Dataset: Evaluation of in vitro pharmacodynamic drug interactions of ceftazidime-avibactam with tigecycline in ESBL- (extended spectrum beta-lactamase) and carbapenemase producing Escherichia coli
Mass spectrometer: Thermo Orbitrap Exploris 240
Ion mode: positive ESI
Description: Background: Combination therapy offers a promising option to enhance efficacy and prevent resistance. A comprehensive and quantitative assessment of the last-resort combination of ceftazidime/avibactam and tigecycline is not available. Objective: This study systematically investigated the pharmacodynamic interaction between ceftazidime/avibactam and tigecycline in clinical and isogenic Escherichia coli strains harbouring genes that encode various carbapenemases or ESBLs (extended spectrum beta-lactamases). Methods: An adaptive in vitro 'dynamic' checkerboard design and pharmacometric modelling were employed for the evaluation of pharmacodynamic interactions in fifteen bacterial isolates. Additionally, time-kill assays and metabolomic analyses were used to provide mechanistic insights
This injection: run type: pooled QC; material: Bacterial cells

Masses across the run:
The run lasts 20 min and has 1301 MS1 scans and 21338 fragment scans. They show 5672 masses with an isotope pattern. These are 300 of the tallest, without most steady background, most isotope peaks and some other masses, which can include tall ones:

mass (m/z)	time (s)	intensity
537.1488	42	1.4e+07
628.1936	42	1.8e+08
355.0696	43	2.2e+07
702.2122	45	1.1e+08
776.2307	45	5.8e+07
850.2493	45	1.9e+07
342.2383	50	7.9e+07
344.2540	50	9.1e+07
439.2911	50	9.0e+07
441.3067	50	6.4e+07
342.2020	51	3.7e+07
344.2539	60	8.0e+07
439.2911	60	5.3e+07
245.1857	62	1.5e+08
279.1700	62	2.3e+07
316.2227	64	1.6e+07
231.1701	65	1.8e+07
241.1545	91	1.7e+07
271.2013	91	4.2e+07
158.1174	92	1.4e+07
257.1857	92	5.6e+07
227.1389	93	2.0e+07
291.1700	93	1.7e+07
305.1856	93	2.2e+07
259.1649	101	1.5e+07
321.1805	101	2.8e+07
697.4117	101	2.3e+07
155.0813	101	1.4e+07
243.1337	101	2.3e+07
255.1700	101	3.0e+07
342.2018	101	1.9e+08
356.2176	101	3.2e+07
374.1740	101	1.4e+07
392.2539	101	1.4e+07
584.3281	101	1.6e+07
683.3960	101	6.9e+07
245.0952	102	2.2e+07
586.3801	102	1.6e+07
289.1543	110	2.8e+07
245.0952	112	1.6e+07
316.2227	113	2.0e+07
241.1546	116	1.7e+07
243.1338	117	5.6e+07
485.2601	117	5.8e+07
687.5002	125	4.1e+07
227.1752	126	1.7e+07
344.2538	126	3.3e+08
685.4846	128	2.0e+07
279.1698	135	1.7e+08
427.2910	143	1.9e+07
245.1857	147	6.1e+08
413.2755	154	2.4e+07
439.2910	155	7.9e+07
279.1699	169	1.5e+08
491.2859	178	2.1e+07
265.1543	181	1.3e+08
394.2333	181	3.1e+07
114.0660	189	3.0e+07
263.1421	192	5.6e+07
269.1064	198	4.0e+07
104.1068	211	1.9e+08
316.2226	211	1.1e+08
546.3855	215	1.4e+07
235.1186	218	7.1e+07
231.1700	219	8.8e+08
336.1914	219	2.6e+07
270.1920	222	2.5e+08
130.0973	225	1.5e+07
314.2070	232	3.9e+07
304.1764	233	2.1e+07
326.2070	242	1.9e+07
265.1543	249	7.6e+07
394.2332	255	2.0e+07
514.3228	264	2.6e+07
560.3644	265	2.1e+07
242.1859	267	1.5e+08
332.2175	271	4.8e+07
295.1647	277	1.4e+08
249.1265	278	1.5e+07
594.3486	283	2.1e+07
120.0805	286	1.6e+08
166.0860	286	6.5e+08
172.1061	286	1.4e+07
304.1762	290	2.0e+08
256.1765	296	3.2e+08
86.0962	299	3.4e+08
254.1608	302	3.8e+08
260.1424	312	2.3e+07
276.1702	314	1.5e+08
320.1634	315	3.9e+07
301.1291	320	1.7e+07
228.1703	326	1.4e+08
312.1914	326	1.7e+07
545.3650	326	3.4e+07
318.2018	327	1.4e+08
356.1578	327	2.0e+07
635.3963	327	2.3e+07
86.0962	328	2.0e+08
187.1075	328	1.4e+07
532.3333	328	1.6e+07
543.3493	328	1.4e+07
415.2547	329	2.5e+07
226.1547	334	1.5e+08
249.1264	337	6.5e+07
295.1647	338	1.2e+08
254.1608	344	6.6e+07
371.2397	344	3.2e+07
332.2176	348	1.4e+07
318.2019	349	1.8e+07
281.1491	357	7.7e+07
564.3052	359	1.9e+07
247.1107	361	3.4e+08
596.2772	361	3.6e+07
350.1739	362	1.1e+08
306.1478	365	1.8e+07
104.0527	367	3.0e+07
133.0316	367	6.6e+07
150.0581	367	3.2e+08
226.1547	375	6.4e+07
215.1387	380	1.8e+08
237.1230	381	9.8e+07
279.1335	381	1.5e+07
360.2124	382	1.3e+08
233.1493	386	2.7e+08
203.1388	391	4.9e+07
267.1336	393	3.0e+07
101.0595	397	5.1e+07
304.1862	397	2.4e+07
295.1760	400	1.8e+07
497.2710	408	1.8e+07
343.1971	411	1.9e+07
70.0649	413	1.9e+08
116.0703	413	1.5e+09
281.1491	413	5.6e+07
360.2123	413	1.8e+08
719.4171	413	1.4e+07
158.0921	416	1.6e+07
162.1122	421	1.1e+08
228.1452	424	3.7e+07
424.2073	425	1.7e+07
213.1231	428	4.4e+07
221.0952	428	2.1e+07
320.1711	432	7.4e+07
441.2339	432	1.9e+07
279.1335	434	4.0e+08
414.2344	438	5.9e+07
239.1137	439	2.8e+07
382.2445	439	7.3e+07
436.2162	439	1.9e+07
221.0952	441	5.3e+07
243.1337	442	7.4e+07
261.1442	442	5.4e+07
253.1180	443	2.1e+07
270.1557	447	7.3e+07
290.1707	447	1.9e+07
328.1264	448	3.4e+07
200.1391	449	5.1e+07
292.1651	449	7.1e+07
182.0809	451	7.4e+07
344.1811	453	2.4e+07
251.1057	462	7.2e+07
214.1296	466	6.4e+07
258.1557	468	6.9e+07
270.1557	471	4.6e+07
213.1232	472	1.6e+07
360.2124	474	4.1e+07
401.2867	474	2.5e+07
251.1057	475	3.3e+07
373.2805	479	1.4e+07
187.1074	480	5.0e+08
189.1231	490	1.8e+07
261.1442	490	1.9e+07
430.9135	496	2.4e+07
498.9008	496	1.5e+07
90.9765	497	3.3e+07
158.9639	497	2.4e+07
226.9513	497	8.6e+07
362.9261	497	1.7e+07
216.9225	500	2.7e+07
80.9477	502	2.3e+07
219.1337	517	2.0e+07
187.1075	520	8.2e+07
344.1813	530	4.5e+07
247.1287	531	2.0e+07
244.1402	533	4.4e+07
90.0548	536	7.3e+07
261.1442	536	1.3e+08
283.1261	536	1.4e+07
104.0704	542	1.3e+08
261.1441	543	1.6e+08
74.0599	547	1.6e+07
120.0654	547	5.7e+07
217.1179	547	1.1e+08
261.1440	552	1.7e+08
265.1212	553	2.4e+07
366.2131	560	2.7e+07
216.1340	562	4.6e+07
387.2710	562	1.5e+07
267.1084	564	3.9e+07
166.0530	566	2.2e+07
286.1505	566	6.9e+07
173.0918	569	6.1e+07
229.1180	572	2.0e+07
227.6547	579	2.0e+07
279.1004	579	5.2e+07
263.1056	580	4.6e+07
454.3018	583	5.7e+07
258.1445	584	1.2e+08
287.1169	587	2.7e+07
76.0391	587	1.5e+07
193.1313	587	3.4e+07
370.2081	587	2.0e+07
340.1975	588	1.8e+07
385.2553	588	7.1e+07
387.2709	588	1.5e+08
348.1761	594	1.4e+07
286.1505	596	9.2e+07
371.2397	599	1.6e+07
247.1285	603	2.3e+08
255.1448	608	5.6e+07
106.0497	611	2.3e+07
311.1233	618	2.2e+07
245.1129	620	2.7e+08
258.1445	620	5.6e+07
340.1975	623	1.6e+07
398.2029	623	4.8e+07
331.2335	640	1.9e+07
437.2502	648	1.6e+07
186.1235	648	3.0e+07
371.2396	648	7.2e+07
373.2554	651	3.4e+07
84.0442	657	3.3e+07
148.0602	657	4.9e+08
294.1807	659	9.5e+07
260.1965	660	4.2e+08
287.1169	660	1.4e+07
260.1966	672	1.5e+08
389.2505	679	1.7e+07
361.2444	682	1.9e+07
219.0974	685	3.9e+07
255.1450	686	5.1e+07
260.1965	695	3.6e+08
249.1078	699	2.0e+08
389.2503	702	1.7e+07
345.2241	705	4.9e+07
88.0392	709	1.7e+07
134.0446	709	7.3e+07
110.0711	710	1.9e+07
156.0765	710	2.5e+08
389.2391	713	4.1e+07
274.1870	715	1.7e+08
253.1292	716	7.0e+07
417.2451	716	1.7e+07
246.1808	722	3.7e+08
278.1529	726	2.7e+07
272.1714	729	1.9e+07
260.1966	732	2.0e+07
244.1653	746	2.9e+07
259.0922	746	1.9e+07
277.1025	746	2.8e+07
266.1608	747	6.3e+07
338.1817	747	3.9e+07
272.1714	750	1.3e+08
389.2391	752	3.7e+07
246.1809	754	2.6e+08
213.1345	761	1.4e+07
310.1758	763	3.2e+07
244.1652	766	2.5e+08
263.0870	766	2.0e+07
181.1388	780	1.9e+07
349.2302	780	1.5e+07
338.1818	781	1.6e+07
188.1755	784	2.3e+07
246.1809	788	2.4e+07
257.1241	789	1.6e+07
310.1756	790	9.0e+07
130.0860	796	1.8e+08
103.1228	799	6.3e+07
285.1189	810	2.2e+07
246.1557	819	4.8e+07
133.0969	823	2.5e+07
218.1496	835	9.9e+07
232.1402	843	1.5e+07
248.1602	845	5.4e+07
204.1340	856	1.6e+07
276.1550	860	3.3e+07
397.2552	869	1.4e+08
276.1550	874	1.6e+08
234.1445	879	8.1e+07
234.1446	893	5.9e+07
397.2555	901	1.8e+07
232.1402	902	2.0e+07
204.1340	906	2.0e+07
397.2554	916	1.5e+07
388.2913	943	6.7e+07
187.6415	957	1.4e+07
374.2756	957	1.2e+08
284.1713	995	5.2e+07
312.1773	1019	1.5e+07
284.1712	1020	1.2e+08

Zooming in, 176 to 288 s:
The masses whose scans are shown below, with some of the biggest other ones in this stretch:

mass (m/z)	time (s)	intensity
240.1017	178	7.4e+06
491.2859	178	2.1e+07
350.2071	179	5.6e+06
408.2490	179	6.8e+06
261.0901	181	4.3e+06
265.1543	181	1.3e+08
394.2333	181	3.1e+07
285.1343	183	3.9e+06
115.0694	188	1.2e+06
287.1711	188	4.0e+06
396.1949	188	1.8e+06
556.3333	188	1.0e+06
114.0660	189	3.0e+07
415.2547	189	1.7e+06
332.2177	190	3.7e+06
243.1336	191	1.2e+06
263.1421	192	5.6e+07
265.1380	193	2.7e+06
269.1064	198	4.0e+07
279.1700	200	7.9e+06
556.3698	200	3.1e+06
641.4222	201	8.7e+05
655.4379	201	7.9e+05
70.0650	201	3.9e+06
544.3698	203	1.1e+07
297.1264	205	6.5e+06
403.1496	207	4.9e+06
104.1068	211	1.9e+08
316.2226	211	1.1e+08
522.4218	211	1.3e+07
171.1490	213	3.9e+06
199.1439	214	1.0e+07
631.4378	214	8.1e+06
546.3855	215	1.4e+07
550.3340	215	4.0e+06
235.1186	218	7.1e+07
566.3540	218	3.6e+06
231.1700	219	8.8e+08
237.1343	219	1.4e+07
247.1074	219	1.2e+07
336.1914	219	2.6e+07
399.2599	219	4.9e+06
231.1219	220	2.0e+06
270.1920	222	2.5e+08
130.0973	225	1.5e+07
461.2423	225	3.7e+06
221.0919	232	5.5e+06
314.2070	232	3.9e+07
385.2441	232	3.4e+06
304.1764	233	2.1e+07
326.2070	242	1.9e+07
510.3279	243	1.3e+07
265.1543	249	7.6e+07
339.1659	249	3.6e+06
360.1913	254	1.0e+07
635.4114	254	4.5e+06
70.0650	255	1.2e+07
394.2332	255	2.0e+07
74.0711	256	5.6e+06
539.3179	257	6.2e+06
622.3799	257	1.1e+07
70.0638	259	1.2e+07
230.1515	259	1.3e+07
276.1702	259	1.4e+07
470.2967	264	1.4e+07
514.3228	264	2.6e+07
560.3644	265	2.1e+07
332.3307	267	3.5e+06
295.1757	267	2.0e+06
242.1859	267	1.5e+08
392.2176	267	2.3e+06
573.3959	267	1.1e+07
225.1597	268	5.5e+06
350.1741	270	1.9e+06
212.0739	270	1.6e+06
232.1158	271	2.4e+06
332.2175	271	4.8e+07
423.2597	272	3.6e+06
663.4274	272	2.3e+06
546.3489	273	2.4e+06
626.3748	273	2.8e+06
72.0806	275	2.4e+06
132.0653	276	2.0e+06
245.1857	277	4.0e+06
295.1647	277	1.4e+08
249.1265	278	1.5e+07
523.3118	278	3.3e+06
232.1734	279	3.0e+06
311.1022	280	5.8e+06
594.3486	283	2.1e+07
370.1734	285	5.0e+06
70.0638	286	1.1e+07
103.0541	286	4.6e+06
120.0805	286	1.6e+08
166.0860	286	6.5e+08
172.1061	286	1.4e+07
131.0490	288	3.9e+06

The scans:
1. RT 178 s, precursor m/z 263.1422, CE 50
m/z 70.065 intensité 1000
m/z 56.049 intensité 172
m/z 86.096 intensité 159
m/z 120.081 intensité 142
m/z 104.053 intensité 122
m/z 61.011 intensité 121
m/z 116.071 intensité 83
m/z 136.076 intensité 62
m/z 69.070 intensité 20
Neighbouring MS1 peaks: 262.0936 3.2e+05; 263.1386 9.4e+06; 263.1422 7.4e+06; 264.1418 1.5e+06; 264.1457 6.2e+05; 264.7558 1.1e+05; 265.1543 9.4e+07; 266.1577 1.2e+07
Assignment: C11H23N2O3S+; most likely C11H22N2O3S as [M+H]+. No structure assigned.
Candidates for C11H22N2O3S [M+H]+, with the chance of each:
methionylisoleucine, CCC(C)C(NC(=O)C(N)CCSC)C(=O)O, p=0.42
none of these, p=0.58
Annotated peaks:
m/z 56.049 C3H6N+
m/z 61.011 C2H5S+
m/z 70.065 C4H8N+
m/z 86.096 C5H12N+
m/z 104.053 C4H10NS+
m/z 116.071 C5H10NO2+
m/z 120.081 C8H10N+
m/z 136.076 C8H10NO+

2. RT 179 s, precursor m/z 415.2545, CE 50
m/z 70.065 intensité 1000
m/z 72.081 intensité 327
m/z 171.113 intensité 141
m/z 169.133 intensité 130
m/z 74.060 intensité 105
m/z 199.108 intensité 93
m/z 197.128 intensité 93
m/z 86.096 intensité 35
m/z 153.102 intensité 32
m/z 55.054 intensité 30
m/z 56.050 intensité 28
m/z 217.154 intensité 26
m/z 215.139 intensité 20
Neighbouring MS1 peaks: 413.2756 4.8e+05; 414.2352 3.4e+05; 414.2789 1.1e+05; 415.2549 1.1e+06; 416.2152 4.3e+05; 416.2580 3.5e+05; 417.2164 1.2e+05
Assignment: C19H35N4O6+; most likely C19H34N4O6 as [M+H]+. No structure assigned.
Candidates for C19H34N4O6 [M+H]+, with the chance of each:
CC(C)C(NC(=O)C(NC(=O)C1CCCN1C(=O)C(N)C(C)O)C(C)C)C(=O)O (in silico), p=0.21
none of these, p=0.79
Annotated peaks:
m/z 70.065 C4H8N+
m/z 72.081 C4H10N+
m/z 74.060 C3H8NO+
m/z 169.133 C9H17N2O+
m/z 171.113 C8H15N2O2+
m/z 197.128 C10H17N2O2+
m/z 199.108 C9H15N2O3+

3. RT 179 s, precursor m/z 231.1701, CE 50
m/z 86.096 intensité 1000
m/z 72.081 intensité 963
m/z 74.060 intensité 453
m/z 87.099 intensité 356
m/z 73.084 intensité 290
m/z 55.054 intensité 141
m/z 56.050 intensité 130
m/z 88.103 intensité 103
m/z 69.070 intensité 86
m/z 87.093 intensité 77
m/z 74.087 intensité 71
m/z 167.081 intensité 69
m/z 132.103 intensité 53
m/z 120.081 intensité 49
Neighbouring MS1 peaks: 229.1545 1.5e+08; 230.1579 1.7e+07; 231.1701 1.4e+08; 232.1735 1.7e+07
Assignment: Composition C11H23N2O3+; not identified further.
Annotated peaks:
m/z 55.054 C4H7+
m/z 56.050 C3H6N+
m/z 69.070 C5H9+
m/z 72.081 C4H10N+
m/z 74.060 C3H8NO+
m/z 86.096 C5H12N+
m/z 120.081 C8H10N+
m/z 132.103 C6H14NO2+

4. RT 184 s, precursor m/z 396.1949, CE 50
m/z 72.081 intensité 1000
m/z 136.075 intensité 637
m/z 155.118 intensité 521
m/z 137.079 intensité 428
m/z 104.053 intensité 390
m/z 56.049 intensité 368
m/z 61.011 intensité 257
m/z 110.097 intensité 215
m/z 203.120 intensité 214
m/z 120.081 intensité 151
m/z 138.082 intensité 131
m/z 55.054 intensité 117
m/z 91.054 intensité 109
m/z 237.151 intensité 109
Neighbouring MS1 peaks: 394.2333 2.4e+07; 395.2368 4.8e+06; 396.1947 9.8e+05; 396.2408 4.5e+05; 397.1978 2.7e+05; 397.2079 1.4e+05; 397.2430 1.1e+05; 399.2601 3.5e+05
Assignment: [M+H]+ of C19H29N3O4S; probably Met-Val-Phe, CSCCC(N)C(=O)NC(C(=O)NC(Cc1ccccc1)C(=O)O)C(C)C or a near isomer.
Annotated peaks:
m/z 55.054 C4H7+
m/z 56.049 C3H6N+
m/z 61.011 C2H5S+
m/z 72.081 C4H10N+
m/z 91.054 C7H7+
m/z 104.053 C4H10NS+
m/z 110.097 C7H12N+
m/z 120.081 C8H10N+
m/z 136.075 C8H10NO+
m/z 155.118 C8H15N2O+
m/z 203.120 C9H19N2OS+

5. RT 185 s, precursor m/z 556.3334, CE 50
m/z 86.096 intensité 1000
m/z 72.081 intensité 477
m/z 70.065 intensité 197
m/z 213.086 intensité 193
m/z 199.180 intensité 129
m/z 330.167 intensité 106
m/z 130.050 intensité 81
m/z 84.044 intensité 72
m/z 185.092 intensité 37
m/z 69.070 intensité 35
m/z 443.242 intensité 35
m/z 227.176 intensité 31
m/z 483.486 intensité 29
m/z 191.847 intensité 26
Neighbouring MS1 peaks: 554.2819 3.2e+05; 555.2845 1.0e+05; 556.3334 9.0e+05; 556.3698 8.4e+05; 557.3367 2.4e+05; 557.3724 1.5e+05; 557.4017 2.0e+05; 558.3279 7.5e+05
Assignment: By mass alone: 130.050 C5H8NO3+, 86.096 C5H12N+, 84.044 C4H6NO+, 72.081 C4H10N+, 70.065 C4H8N+.

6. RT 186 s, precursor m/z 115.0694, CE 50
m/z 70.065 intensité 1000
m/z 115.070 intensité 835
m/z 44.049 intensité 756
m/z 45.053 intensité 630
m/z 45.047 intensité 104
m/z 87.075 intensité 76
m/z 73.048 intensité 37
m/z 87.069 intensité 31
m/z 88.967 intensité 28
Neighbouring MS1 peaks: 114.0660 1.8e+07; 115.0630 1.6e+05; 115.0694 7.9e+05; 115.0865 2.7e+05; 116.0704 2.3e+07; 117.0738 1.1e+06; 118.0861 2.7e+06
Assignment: Composition C4H8N3O+; not identified further. What was isolated is the M+1 isotope of that ion.

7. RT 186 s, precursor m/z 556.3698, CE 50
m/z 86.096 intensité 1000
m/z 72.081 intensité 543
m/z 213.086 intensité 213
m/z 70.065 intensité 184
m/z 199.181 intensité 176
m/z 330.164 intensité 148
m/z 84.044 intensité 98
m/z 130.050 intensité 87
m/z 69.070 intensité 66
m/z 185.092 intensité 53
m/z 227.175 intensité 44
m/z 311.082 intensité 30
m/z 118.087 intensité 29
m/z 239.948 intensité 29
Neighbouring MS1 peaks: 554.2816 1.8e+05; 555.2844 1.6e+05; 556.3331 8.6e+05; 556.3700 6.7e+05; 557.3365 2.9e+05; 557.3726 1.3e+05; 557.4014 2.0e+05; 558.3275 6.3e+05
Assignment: Best ion formula, uncertain: C27H50N5O7+. The spectrum may be mixed.
Annotated peaks:
m/z 69.070 C5H9+
m/z 70.065 C4H8N+
m/z 72.081 C4H10N+
m/z 84.044 C4H6NO+
m/z 86.096 C5H12N+
m/z 130.050 C5H8NO3+
m/z 185.092 C8H13N2O3+
m/z 199.181 C11H23N2O+
m/z 213.086 C9H13N2O4+
m/z 227.175 C12H23N2O2+

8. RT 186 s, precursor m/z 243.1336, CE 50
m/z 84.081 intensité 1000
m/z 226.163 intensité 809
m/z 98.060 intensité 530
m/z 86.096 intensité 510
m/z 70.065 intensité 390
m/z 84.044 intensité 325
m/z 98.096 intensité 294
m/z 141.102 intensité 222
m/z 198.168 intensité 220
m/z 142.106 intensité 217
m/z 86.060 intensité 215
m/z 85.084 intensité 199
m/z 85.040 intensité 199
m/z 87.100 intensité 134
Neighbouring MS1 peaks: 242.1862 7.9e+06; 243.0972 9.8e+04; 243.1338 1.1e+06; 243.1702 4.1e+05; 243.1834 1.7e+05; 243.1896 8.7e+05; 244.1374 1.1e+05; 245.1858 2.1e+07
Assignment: C11H19N2O4+; most likely C11H18N2O4 as [M+H]+. No structure assigned. The spectrum may be mixed.
Annotated peaks:
m/z 70.065 C4H8N+
m/z 84.044 C4H6NO+
m/z 84.081 C5H10N+
m/z 85.040 C3H5N2O+
m/z 86.060 C4H8NO+
m/z 86.096 C5H12N+
m/z 98.060 C5H8NO+
m/z 98.096 C6H12N+
m/z 141.102 C7H13N2O+

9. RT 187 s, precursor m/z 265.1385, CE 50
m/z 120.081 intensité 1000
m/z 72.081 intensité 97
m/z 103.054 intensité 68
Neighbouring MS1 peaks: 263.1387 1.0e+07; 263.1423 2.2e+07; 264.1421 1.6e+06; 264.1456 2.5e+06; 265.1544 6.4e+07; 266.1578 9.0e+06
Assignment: By mass alone: 120.081 C8H10N+, 103.054 C8H7+, 72.081 C4H10N+. Formula candidates: C10H21N2O6+, score 0.44. The spectrum may be mixed.

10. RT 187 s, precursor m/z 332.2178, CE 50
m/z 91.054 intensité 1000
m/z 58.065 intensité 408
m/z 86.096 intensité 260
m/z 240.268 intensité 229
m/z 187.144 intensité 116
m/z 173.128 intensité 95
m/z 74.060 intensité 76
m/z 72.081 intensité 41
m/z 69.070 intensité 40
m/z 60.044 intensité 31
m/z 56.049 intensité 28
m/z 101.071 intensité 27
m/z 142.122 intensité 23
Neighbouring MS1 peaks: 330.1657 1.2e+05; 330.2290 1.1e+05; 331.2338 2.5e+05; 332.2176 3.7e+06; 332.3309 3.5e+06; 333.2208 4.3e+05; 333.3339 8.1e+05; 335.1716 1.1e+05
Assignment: C15H30N3O5+; most likely C15H29N3O5 as [M+H]+. No structure assigned. A better scan would help confirm this.
Candidates for C15H29N3O5 [M+H]+, with the chance of each:
Ile-Thr-Val, CCC(C)C(N)C(=O)NC(C(=O)NC(C(=O)O)C(C)C)C(C)O, p=0.45
Leu-Thr-Val, CC(C)CC(N)C(=O)NC(C(=O)NC(C(=O)O)C(C)C)C(C)O, p=0.07
none of these, p=0.48
Annotated peaks:
m/z 58.065 C3H8N+
m/z 69.070 C5H9+
m/z 72.081 C4H10N+
m/z 74.060 C3H8NO+
m/z 86.096 C5H12N+
m/z 91.054 C7H7+
m/z 173.128 C8H17N2O2+
m/z 187.144 C9H19N2O2+

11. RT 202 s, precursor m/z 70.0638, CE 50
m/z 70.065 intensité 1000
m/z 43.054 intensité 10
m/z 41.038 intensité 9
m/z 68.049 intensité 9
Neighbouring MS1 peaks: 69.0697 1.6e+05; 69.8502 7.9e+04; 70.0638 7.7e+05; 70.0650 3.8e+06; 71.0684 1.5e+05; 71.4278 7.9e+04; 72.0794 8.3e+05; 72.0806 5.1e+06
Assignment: Best ion formula, uncertain: C4H8N+.
Annotated peaks:
m/z 41.038 C3H5+
m/z 43.054 C3H7+
m/z 70.065 precursor

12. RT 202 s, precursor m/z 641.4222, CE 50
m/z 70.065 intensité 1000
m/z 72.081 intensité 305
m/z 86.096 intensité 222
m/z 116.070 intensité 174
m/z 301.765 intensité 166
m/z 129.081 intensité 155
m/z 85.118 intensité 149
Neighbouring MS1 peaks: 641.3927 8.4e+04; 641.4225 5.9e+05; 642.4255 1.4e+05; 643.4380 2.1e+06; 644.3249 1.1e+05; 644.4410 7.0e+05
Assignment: By mass alone: 116.070 C5H10NO2+, 72.081 C4H10N+, 70.065 C4H8N+.

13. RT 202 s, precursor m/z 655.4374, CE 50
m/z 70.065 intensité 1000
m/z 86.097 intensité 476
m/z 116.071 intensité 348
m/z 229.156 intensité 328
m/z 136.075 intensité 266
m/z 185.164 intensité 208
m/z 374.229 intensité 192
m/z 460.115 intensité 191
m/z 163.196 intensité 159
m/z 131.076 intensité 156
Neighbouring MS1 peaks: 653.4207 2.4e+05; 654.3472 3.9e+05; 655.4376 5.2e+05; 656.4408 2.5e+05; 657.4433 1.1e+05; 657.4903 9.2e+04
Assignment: Best ion formula, uncertain: C32H59N6O8+. This ion alone may not settle the call.
Annotated peaks:
m/z 70.065 C4H8N+
m/z 86.097 C5H12N+
m/z 116.071 C5H10NO2+
m/z 136.075 C8H10NO+
m/z 185.164 C10H21N2O+

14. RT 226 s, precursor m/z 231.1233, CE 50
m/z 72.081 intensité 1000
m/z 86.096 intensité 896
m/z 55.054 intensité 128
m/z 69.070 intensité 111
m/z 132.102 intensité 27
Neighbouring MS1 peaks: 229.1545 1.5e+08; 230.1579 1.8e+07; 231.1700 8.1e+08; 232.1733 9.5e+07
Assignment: By mass alone: 86.096 C5H12N+, 72.081 C4H10N+, 69.070 C5H9+, 55.054 C4H7+. The spectrum may be mixed.

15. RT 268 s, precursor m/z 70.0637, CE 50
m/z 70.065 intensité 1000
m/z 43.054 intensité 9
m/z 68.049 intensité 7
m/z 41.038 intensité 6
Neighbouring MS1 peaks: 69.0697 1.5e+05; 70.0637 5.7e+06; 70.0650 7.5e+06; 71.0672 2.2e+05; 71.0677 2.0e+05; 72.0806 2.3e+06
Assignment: Best ion formula, uncertain: C4H8N+.
Annotated peaks:
m/z 41.038 C3H5+
m/z 43.054 C3H7+
m/z 70.065 precursor

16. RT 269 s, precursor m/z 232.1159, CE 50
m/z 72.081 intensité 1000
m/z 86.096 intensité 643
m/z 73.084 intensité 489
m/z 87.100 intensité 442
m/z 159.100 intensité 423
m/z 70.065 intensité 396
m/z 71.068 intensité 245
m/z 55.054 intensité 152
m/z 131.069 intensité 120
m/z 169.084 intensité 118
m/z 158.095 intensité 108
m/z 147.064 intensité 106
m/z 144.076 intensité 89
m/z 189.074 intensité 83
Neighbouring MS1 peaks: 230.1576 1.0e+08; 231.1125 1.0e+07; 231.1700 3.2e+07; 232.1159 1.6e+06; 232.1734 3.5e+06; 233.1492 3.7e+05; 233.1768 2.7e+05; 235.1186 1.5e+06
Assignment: Composition C13H15N2O2+; not identified further. What was isolated is the M+1 isotope of that ion. The spectrum may be mixed.

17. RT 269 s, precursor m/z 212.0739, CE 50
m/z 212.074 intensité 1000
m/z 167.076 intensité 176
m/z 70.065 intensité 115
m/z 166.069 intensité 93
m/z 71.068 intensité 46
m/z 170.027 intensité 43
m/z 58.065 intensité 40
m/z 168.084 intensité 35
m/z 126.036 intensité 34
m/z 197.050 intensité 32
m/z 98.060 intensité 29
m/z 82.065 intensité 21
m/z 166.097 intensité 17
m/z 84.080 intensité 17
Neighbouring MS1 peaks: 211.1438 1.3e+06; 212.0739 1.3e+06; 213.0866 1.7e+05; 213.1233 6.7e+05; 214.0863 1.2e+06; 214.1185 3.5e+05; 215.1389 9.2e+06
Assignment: Losses from the precursor: C3H6 to 170.027, CO2 to 168.084, CH2O2 to 166.069. Formula candidates: C10H14NO2S+, score 0.89. Top candidate: [M+H]+ of C10H13NO2S. Under C10H14NO2S+: fragment formulas: 170.027 C7H8NO2S+, 168.084 C9H14NS+, 166.069 C9H12NS+, 126.036 C6H8NS+, 98.060 C5H8NO+, 84.080 C5H10N+, 82.065 C5H8N+, 70.065 C4H8N+, 58.065 C3H8N+.

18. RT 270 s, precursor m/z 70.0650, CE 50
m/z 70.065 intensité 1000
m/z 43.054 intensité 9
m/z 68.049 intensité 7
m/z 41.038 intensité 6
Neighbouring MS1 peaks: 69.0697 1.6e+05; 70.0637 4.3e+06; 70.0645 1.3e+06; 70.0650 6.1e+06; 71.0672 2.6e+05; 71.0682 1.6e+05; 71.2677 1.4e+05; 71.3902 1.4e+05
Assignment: Composition C4H8N+; not identified further.
Annotated peaks:
m/z 41.038 C3H5+
m/z 43.054 C3H7+
m/z 70.065 precursor

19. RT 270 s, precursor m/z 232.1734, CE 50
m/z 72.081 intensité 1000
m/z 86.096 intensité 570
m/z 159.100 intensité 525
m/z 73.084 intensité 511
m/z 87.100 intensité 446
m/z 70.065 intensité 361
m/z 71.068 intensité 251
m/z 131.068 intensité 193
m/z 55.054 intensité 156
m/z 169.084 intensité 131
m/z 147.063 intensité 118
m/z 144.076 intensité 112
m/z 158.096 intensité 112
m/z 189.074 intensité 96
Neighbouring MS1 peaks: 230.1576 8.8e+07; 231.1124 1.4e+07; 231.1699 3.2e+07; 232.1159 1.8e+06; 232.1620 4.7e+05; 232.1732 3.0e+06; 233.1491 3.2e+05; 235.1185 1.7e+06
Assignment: Composition C11H23N2O3+; not identified further. What was isolated is the M+1 isotope of that ion.

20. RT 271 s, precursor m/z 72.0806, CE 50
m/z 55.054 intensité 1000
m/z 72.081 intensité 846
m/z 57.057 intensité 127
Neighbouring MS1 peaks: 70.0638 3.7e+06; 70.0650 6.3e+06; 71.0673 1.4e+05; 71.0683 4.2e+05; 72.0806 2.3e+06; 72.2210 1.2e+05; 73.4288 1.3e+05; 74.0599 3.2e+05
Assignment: Composition C4H10N+; not identified further. May be an in-source fragment.
Annotated peaks:
m/z 55.054 C4H7+
m/z 72.081 precursor

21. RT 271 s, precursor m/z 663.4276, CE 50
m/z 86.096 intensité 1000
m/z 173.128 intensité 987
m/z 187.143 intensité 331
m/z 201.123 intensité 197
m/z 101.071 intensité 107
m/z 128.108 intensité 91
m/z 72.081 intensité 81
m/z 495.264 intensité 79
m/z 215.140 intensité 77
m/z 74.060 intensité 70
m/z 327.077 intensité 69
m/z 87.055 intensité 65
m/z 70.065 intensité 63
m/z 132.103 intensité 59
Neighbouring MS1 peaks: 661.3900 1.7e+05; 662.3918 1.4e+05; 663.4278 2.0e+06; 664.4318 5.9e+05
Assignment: Best ion formula, uncertain: C30H59N6O10+.
Candidates for C15H29N3O5 [2M+H]+, with the chance of each:
Thr-Val-Leu, CC(C)CC(NC(=O)C(NC(=O)C(N)C(C)O)C(C)C)C(=O)O, p=0.12
none of these, p=0.88
Annotated peaks:
m/z 70.065 C4H8N+
m/z 72.081 C4H10N+
m/z 74.060 C3H8NO+
m/z 86.096 C5H12N+
m/z 87.055 C3H7N2O+
m/z 101.071 C4H9N2O+
m/z 128.108 C7H14NO+
m/z 173.128 C8H17N2O2+
m/z 187.143 C9H19N2O2+
m/z 201.123 C9H17N2O3+
m/z 215.140 C10H19N2O3+
m/z 495.264 C20H39N4O10+

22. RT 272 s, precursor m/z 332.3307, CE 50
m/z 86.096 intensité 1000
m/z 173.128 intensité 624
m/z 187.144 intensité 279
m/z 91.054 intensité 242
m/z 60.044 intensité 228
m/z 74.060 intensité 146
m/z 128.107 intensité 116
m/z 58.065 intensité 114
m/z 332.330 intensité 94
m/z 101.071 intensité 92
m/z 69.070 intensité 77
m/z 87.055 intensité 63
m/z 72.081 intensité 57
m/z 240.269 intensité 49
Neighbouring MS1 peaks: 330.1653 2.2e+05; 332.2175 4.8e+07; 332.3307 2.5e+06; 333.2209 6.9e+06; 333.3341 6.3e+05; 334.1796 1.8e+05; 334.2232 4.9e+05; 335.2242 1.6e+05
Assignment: [M]+ of C23H42N; probably Benzyl-dimethyl-tetradecylammonium, CCCCCCCCCCCCCC[N+](C)(C)Cc1ccccc1 or a near isomer. Much of the strong signal is not assigned to this ion. The spectrum may be mixed.

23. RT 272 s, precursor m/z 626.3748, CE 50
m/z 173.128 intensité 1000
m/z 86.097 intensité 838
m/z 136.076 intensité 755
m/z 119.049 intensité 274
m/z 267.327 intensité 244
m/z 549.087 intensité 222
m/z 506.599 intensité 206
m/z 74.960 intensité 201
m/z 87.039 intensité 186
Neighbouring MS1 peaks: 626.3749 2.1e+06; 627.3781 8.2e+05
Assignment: By mass alone: 173.128 C8H17N2O2+, 136.076 C8H10NO+, 86.097 C5H12N+. Formula candidates: C30H52N5O9+, score 0.16.

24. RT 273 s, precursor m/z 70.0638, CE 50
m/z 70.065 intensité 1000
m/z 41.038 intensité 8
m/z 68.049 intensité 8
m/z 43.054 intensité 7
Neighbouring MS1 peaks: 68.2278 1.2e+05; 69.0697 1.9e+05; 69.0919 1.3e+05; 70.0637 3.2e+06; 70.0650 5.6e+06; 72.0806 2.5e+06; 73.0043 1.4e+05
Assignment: Best ion formula, uncertain: C4H8N+.
Annotated peaks:
m/z 41.038 C3H5+
m/z 43.054 C3H7+
m/z 70.065 precursor

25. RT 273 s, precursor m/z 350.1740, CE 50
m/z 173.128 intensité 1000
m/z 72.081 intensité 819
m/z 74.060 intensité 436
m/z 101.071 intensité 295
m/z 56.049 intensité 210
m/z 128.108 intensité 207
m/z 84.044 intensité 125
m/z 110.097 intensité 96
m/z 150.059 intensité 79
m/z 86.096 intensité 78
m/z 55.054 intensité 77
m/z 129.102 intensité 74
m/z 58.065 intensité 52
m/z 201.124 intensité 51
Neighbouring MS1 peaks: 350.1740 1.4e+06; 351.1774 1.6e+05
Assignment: Tentatively Thr-Val-Met, CSCCC(NC(=O)C(NC(=O)C(N)C(C)O)C(C)C)C(=O)O or a related isomer (C14H27N3O5S, [M+H]+).
Annotated peaks:
m/z 55.054 C4H7+
m/z 56.049 C3H6N+
m/z 58.065 C3H8N+
m/z 72.081 C4H10N+
m/z 74.060 C3H8NO+
m/z 84.044 C4H6NO+
m/z 86.096 C5H12N+
m/z 101.071 C4H9N2O+
m/z 110.097 C7H12N+
m/z 128.108 C7H14NO+
m/z 129.102 C6H13N2O+
m/z 150.059 C5H12NO2S+
m/z 173.128 C8H17N2O2+
m/z 201.124 C9H17N2O3+

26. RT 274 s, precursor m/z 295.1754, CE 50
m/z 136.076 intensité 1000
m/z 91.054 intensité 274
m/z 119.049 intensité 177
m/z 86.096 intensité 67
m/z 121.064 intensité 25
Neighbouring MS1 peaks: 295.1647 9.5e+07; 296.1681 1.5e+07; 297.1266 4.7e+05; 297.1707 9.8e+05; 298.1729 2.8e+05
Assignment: Best ion formula, uncertain: C14H23N4O3+. The spectrum may be mixed.
Annotated peaks:
m/z 86.096 C5H12N+
m/z 91.054 C7H7+
m/z 119.049 C8H7O+
m/z 136.076 C8H10NO+

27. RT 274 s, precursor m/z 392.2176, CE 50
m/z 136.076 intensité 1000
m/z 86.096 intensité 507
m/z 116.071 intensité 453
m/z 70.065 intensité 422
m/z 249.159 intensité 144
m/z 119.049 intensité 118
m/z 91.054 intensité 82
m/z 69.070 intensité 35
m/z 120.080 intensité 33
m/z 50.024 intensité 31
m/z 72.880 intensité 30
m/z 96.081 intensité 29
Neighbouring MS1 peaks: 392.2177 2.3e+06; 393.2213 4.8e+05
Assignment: Tentatively Tyr-Ile-Pro, CCC(C)C(NC(=O)C(N)Cc1ccc(O)cc1)C(=O)N1CCCC1C(=O)O or a related isomer (C20H29N3O5, [M+H]+).
Candidates for C20H29N3O5 [M+H]+, with the chance of each:
Tyr-Ile-Pro, CCC(C)C(NC(=O)C(N)Cc1ccc(O)cc1)C(=O)N1CCCC1C(=O)O, p=0.25
Tyr-Leu-Pro, CC(C)CC(NC(=O)C(N)Cc1ccc(O)cc1)C(=O)N1CCCC1C(=O)O, p=0.05
Leu-Tyr-Pro, CC(C)CC(N)C(=O)NC(Cc1ccc(O)cc1)C(=O)N1CCCC1C(=O)O, p=0.03
Ile-Tyr-Pro, CCC(C)C(N)C(=O)NC(Cc1ccc(O)cc1)C(=O)N1CCCC1C(=O)O, p=0.03
none of these, p=0.64
Annotated peaks:
m/z 70.065 C4H8N+
m/z 86.096 C5H12N+
m/z 91.054 C7H7+
m/z 116.071 C5H10NO2+
m/z 119.049 C8H7O+
m/z 136.076 C8H10NO+
m/z 249.159 C14H21N2O2+

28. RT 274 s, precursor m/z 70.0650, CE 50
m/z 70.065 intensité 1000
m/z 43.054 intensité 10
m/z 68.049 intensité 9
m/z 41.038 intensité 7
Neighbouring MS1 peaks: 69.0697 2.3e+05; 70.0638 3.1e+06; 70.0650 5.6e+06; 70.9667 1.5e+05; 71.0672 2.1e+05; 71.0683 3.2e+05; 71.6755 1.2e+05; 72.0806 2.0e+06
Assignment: Composition C4H8N+; not identified further.
Annotated peaks:
m/z 41.038 C3H5+
m/z 43.054 C3H7+
m/z 70.065 precursor

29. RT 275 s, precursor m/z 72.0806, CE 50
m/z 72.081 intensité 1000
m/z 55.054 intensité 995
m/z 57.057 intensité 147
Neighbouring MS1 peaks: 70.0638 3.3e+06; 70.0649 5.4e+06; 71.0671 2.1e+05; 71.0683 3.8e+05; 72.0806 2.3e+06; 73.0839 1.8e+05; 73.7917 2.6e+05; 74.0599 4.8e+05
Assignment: Composition C4H10N+; not identified further. May be an in-source fragment.
Annotated peaks:
m/z 55.054 C4H7+
m/z 72.081 precursor

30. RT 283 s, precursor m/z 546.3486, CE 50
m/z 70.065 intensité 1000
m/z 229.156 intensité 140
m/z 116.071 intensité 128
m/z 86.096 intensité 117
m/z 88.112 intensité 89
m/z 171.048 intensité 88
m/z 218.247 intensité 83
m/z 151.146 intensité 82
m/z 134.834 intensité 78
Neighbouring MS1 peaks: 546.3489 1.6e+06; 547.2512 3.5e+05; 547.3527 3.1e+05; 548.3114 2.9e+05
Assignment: By mass alone: 116.071 C5H10NO2+, 88.112 C5H14N+, 86.096 C5H12N+, 70.065 C4H8N+.

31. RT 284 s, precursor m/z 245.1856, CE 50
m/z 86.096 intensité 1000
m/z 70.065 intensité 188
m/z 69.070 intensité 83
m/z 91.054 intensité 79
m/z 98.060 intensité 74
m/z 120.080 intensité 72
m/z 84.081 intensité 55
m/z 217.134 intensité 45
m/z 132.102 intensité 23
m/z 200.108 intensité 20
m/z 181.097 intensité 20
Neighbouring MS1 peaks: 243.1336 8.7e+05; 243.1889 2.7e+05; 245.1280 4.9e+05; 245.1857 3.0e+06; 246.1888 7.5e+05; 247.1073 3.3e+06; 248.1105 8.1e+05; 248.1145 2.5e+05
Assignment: Tentatively H-Leu-Ile-OH, CCC(C)C(NC(=O)C(N)CC(C)C)C(=O)O or a related isomer (C12H24N2O3, [M+H]+). Likely class: Carboxylic acids and derivatives.
Annotated peaks:
m/z 69.070 C5H9+
m/z 70.065 C4H8N+
m/z 84.081 C5H10N+
m/z 86.096 C5H12N+
m/z 91.054 C7H7+
m/z 98.060 C5H8NO+
m/z 120.080 C8H10N+

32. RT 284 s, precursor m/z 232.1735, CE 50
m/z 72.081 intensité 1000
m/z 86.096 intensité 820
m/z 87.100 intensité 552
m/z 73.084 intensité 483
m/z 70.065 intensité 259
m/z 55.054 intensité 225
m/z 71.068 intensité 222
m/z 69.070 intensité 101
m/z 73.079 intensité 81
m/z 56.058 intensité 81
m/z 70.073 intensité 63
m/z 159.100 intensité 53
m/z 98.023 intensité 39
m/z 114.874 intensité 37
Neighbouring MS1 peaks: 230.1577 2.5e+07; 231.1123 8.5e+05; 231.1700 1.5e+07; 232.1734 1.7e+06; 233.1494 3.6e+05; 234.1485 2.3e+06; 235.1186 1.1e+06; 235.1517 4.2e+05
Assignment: Tentatively ValylIsoleucine, CCC(C)C(NC(=O)C(N)C(C)C)C(=O)O or a related isomer (C11H22N2O3, [M+H]+). What was isolated is the M+1 isotope of that ion.

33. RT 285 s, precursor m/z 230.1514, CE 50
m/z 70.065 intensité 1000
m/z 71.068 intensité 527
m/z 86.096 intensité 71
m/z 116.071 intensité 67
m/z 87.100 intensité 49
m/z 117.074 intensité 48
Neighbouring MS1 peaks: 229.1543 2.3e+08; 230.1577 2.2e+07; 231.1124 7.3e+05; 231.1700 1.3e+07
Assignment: By mass alone: 116.071 C5H10NO2+, 86.096 C5H12N+, 70.065 C4H8N+. The spectrum may be mixed.

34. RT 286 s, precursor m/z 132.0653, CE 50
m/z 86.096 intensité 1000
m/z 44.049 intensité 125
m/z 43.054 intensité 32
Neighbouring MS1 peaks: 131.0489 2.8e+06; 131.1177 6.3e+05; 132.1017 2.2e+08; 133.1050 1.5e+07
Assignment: Composition C5H10NO3+; not identified further. Much of the strong signal is not assigned to this ion. The spectrum may be mixed.

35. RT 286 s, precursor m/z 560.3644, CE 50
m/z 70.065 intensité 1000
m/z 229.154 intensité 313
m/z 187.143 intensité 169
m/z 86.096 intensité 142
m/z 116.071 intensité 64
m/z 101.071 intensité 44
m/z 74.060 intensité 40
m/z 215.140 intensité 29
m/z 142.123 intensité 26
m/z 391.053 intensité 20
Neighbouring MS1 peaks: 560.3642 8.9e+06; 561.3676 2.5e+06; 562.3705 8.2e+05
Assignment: Best ion formula, uncertain: C26H50N5O8+. This ion alone may not settle the call.
Annotated peaks:
m/z 70.065 C4H8N+
m/z 86.096 C5H12N+
m/z 101.071 C4H9N2O+
m/z 116.071 C5H10NO2+
m/z 187.143 C9H19N2O2+
m/z 229.154 C11H21N2O3+

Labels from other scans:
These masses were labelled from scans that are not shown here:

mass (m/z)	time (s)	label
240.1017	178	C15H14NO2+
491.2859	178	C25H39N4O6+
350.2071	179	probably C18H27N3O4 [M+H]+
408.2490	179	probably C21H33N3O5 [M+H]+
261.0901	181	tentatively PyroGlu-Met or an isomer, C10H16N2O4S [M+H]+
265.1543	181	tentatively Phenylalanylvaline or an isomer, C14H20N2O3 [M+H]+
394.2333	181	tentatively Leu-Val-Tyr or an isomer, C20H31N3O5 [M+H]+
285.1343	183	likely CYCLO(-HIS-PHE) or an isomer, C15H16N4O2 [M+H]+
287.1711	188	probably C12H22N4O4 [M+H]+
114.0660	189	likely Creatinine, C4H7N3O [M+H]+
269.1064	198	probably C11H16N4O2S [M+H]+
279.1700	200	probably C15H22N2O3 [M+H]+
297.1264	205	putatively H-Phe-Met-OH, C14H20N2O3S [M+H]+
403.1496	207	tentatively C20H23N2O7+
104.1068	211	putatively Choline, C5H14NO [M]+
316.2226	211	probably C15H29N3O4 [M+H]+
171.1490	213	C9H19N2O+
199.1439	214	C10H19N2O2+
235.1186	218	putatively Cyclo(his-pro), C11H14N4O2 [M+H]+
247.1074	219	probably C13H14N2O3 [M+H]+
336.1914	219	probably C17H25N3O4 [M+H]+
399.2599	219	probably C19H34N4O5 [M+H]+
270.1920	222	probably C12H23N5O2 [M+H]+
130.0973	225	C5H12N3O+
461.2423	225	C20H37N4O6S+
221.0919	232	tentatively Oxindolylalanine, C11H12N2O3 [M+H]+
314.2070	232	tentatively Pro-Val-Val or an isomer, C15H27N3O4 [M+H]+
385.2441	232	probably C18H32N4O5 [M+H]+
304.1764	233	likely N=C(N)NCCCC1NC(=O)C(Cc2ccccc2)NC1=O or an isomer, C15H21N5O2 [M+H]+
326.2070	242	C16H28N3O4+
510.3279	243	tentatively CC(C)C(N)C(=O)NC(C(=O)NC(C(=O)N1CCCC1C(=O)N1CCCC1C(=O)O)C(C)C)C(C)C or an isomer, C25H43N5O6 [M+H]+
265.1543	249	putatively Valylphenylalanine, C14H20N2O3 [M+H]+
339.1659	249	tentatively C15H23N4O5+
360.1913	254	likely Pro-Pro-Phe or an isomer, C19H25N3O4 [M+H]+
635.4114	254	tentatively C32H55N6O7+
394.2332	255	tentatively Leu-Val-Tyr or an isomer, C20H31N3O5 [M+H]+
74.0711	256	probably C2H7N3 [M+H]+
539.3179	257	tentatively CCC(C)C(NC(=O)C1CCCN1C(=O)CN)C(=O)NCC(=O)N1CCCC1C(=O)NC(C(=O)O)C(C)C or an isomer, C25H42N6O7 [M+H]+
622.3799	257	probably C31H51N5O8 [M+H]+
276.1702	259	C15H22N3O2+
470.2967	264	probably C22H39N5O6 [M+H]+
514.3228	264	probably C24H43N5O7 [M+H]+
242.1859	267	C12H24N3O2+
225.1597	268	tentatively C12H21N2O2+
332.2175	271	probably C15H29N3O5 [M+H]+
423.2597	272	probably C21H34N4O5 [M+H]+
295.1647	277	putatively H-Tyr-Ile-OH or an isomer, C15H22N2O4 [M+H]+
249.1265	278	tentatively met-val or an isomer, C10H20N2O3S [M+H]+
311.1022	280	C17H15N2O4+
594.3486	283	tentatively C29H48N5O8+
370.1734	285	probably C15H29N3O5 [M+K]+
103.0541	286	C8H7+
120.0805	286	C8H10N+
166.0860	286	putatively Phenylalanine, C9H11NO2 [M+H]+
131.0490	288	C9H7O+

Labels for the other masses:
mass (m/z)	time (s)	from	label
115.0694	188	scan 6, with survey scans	probably an isotope peak of 114.0660
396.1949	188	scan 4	likely Met-Val-Phe or an isomer, C19H29N3O4S [M+H]+
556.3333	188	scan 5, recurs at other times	unlabelled (perhaps background, or a peak's tail)
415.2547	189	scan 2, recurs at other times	probably C19H34N4O6 [M+H]+ (perhaps background, or a peak's tail)
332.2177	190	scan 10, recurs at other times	probably C15H29N3O5 [M+H]+ (perhaps background, or a peak's tail)
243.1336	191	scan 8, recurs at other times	probably C11H18N2O4 [M+H]+ (the spectrum may be mixed) (perhaps background, or a peak's tail)
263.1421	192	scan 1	probably C11H22N2O3S [M+H]+
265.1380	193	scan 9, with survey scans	probably an isotope peak of 263.1421
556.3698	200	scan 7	tentatively C27H50N5O7+ (the spectrum may be mixed)
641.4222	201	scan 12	unlabelled
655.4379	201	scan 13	tentatively C32H59N6O8+
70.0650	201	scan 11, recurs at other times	tentatively C4H8N+ (perhaps background, or a peak's tail)
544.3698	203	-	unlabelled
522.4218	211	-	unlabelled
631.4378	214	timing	probably [2M+H]+ of the molecule that gives 316.2226 (C15H29N3O4)
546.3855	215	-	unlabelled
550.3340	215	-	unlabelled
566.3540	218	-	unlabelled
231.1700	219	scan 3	C11H23N2O3+
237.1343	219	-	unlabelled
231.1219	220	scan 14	unlabelled
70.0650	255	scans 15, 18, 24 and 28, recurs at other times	tentatively C4H8N+ (perhaps background, or a peak's tail)
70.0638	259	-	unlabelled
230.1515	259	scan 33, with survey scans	probably an isotope peak of 229.1543
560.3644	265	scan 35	tentatively C26H50N5O8+
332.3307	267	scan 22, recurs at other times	likely Benzyl-dimethyl-tetradecylammonium or an isomer, C23H42N [M]+ (the spectrum may be mixed), usually a lab contaminant (perhaps background, or a peak's tail)
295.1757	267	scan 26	tentatively C14H23N4O3+ (the spectrum may be mixed)
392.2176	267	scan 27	tentatively Tyr-Ile-Pro or an isomer, C20H29N3O5 [M+H]+
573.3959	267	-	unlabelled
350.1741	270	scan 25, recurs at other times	tentatively Thr-Val-Met or an isomer, C14H27N3O5S [M+H]+ (perhaps background, or a peak's tail)
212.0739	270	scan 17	unlabelled
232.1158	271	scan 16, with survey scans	probably an isotope peak of 231.1124
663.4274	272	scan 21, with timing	probably [2M+H]+ of the molecule that gives 332.2175 (C15H29N3O5)
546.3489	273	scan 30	unlabelled
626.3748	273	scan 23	unlabelled
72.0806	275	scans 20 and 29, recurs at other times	C4H10N+ (perhaps background, or a peak's tail)
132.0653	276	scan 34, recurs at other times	probably C5H10NO3+ (the spectrum may be mixed) (perhaps background, or a peak's tail)
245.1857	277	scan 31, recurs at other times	tentatively H-Leu-Ile-OH or an isomer, C12H24N2O3 [M+H]+ (perhaps background, or a peak's tail)
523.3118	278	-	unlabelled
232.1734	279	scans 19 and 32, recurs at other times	perhaps an isotope peak of C11H23N2O3+ (perhaps background, or a peak's tail)
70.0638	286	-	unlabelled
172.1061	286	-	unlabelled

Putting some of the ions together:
- At 211 s, 2 masses probably come from one molecule, C15H29N3O4: 316.2226 [M+H]+ and 631.4378 [2M+H]+.
- At 271 s, 2 masses probably come from one molecule, C15H29N3O5: 332.2175 [M+H]+ and 663.4274 [2M+H]+.